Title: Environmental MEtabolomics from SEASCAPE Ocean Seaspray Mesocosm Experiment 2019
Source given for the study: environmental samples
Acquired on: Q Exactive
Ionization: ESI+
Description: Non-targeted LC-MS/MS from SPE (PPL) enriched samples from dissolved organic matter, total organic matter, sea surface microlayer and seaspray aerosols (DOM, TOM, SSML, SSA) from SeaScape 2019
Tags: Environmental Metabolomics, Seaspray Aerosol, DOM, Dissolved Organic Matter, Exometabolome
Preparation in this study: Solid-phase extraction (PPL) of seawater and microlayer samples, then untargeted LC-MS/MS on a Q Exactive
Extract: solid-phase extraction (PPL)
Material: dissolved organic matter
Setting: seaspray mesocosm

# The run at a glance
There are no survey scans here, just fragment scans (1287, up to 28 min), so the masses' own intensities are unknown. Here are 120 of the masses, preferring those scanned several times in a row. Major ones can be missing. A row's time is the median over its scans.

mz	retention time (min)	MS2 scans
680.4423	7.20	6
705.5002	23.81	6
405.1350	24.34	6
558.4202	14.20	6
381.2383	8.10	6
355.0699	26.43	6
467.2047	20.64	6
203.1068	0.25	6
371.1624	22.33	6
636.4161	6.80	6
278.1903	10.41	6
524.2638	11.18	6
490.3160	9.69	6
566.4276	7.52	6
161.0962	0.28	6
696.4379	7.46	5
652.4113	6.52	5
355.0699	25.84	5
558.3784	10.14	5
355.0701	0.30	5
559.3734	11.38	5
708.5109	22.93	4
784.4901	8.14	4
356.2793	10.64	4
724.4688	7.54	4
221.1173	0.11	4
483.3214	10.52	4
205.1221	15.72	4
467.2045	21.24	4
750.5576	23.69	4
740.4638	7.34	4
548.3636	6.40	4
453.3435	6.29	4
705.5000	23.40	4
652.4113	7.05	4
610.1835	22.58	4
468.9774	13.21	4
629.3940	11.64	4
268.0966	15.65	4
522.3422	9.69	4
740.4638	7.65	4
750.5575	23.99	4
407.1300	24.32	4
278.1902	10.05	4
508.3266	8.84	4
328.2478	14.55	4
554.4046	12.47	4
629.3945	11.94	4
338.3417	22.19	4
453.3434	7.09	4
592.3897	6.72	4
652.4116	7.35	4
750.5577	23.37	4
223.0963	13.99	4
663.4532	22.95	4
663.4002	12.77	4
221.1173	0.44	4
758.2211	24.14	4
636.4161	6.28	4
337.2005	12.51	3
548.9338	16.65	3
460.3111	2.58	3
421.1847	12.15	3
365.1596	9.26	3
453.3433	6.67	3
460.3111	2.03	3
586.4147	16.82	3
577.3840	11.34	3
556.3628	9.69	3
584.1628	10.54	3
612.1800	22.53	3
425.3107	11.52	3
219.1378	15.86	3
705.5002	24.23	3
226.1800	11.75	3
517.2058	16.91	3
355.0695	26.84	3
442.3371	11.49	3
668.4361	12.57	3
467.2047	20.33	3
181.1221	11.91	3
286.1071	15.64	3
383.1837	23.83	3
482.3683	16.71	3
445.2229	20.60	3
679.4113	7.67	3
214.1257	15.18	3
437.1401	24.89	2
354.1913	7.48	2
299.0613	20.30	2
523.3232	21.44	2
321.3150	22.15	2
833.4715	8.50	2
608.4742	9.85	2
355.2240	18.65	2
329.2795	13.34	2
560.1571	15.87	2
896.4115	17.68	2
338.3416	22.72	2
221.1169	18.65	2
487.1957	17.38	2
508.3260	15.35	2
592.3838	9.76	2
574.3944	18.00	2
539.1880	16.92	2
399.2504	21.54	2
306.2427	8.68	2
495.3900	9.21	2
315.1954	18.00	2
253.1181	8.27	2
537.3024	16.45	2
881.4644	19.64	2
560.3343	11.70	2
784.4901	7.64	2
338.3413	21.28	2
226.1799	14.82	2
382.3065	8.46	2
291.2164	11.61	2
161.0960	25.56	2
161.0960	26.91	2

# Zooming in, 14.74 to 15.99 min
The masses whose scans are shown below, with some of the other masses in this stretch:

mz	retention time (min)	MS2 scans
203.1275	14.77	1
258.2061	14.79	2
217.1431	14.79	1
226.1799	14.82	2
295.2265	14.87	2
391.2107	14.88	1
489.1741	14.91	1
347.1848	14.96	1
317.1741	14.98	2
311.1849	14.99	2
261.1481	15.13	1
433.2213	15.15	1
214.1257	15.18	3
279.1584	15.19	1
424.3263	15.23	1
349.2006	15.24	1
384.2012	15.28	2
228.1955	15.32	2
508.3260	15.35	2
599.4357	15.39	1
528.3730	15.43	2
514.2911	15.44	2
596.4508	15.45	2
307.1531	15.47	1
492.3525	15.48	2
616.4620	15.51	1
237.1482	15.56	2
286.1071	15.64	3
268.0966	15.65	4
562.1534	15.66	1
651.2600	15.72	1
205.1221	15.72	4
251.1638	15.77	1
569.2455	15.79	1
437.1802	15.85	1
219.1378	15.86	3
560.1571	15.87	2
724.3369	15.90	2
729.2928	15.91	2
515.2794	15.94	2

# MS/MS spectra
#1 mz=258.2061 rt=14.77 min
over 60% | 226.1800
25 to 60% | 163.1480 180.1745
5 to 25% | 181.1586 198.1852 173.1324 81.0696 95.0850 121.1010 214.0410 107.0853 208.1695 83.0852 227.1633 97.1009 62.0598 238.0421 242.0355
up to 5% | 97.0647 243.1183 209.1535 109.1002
Likely formula C14H27NO3 ([M+H]+, ion C14H28NO3+). Class: Fatty Acyls.
Chance of each structure for C14H27NO3 [M+H]+:
- COC(=O)CCCCCCCCCCCC(N)=O (in silico) (0.09)
- 14-amino-14-oxotetradecanoic acid, NC(=O)CCCCCCCCCCCCC(=O)O (in silico) (0.03)
- other (0.88)

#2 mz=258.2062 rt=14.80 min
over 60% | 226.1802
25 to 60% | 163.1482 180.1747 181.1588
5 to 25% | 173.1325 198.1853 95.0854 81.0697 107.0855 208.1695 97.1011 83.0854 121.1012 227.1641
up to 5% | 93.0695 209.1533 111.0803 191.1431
Likely formula C14H27NO3 ([M+H]+, ion C14H28NO3+). Class: Fatty Acyls.
Chance of each structure for C14H27NO3 [M+H]+:
- COC(=O)CCCCCCCCCCCC(N)=O (in silico) (0.09)
- 14-amino-14-oxotetradecanoic acid, NC(=O)CCCCCCCCCCCCC(=O)O (in silico) (0.03)
- other (0.88)

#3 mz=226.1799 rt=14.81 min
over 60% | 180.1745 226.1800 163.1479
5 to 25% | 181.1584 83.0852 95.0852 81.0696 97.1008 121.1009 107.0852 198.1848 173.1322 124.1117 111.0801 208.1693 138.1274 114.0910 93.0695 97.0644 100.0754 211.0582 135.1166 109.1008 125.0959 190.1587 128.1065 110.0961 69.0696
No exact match. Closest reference: Brassylic acid, O=C(O)CCCCCCCCCCCC(=O)O ([M+H-H2O]+ 227.1642), shifted by -0.9840 (+HN -O). Ion formula C13H24NO2+. The formula is firmer than the structure.

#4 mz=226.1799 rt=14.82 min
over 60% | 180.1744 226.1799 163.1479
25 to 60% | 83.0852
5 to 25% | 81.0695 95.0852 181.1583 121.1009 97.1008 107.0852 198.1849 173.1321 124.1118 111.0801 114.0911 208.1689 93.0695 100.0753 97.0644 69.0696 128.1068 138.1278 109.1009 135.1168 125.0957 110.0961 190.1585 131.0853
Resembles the [M+H-H2O]+ spectrum of Brassylic acid (O=C(O)CCCCCCCCCCCC(=O)O, m/z 227.1642); the precursor differs by +HN -O. Ion formula C13H24NO2+. Treat the relationship as a lead only.

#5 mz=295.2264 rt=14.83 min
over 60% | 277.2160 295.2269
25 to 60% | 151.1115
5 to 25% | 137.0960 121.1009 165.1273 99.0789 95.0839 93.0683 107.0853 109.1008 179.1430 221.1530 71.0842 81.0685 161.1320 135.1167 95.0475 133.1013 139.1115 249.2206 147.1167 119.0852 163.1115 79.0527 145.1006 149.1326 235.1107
Likely formula C18H30O3 ([M+H]+, ion C18H31O3+).

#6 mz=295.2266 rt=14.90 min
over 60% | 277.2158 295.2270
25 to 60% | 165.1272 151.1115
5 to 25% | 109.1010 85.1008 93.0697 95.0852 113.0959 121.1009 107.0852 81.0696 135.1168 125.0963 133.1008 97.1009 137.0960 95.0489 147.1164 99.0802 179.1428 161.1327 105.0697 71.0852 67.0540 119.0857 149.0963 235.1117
Likely formula C18H30O3 ([M+H]+, ion C18H31O3+).

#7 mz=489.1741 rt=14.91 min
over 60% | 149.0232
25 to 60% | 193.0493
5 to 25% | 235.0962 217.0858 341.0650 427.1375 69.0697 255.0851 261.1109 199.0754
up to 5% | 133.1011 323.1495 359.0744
Likely formula C25H28O10 ([M+H]+, ion C25H29O10+).

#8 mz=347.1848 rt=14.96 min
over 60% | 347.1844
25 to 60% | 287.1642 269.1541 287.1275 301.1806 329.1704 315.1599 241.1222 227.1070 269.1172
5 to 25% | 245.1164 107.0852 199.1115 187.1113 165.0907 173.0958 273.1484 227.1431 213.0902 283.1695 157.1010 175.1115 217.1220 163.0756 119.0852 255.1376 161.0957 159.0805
Ion formula C20H27O5+; adduct and structure open.

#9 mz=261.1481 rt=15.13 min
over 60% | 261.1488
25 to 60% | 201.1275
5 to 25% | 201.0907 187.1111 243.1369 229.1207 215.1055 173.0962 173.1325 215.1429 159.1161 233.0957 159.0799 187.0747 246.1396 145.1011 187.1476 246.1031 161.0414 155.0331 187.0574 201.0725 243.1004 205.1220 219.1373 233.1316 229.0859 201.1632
Ion formula C16H21O3+; adduct and structure open.

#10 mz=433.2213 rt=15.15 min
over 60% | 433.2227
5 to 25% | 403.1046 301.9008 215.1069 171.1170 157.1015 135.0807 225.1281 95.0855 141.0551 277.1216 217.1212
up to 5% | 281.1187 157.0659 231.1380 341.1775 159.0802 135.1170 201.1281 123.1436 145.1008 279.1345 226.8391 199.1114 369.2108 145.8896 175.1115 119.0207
Tentative composition C24H33O7+.

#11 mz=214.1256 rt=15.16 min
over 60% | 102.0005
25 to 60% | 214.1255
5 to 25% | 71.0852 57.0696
Octhilinone, CCCCCCCCn1sccc1=O; C11H19NOS, [M+H]+. No standard was run.
Chance of each structure for C11H19NOS [M+H]+:
- Octhilinone, CCCCCCCCn1sccc1=O (0.97)
- other (0.03)

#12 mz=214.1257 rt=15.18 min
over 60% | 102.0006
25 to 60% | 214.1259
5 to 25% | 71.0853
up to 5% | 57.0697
Octhilinone, CCCCCCCCn1sccc1=O; C11H19NOS, [M+H]+. No standard was run.
Chance of each structure for C11H19NOS [M+H]+:
- Octhilinone, CCCCCCCCn1sccc1=O (0.97)
- other (0.03)

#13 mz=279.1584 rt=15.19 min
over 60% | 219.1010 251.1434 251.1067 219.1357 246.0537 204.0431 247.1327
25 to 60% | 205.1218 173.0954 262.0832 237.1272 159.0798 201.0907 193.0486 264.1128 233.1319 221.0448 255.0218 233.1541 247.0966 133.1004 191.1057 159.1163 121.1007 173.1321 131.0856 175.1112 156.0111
Ion formula C16H23O4+; adduct and structure open.

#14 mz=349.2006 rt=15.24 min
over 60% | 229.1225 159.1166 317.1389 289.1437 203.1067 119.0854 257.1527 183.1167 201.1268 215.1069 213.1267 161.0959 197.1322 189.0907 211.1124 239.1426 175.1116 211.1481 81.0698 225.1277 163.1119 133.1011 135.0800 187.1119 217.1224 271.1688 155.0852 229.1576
Likely formula C20H28O5 ([M+H]+, ion C20H29O5+).

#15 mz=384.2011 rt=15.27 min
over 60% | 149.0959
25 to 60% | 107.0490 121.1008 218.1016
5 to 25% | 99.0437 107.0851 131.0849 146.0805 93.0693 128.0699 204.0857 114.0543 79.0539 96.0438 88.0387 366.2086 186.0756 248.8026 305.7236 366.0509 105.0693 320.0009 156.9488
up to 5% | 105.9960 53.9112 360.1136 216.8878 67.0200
Ion formula C19H30NO7+; adduct and structure open.

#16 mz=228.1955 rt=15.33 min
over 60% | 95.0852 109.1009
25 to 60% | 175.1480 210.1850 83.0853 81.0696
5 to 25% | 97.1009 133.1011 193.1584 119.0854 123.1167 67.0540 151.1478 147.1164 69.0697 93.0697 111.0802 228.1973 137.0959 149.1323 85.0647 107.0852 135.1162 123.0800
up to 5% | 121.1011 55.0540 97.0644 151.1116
Ion formula C13H26NO2+; adduct and structure open. Class: Fatty Acyls.

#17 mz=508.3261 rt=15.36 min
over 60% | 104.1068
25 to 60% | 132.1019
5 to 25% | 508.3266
Ion formula C28H46NO7+; adduct and structure open.

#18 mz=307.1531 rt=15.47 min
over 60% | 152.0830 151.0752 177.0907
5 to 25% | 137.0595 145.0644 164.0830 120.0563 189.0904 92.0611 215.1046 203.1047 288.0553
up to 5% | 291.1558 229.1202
Tentative composition C17H23O5+.

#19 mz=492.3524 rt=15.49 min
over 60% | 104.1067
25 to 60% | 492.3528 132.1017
Tentative composition C25H50NO8+.

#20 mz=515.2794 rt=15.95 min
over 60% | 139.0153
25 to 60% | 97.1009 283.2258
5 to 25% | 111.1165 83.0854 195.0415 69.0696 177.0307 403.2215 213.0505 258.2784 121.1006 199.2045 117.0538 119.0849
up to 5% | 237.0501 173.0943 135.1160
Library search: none. No confident formula. Fragments with one fitting formula: 121.1006 C9H13+, 111.1165 C8H15+, 97.1009 C7H13+, 83.0854 C6H11+, 69.0696 C5H9+.

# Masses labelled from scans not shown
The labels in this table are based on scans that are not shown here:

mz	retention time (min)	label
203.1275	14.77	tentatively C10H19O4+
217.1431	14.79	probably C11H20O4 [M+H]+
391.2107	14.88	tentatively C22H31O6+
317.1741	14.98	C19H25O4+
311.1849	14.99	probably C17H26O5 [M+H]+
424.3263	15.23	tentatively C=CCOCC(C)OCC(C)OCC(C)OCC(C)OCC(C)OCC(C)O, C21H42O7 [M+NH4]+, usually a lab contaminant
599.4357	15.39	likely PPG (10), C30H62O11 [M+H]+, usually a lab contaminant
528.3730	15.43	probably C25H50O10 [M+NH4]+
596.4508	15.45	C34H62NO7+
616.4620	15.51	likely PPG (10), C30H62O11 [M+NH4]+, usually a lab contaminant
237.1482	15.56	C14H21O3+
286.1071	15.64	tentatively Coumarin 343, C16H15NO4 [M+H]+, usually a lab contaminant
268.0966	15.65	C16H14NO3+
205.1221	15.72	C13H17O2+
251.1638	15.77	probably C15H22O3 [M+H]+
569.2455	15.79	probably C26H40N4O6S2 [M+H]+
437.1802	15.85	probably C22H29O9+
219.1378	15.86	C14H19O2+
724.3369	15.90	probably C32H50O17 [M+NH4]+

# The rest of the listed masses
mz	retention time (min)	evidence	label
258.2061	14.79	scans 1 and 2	probably C14H27NO3 [M+H]+
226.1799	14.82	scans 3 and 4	C13H24NO2+
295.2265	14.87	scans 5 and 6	probably C18H30O3 [M+H]+
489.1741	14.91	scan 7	probably C25H28O10 [M+H]+
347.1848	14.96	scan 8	C20H27O5+
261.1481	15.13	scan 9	C16H21O3+
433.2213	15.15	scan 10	tentatively C24H33O7+
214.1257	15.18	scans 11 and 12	Octhilinone, C11H19NOS [M+H]+, usually a lab contaminant
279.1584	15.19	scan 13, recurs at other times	C16H23O4+ (perhaps background, or a peak's tail)
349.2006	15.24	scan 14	probably C20H28O5 [M+H]+
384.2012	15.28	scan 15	C19H30NO7+
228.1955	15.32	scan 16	C13H26NO2+
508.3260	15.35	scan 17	C28H46NO7+
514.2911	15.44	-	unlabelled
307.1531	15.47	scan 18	tentatively C17H23O5+
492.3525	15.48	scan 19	tentatively C25H50NO8+
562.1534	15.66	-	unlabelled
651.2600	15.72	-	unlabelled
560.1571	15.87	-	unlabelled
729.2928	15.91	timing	probably [M+Na]+ of the molecule that gives 724.3369 (C32H50O17)
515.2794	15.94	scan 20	unlabelled

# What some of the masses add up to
- At 15.90 min, 2 masses probably come from one molecule, C32H50O17: 724.3369 [M+NH4]+ and 729.2928 [M+Na]+.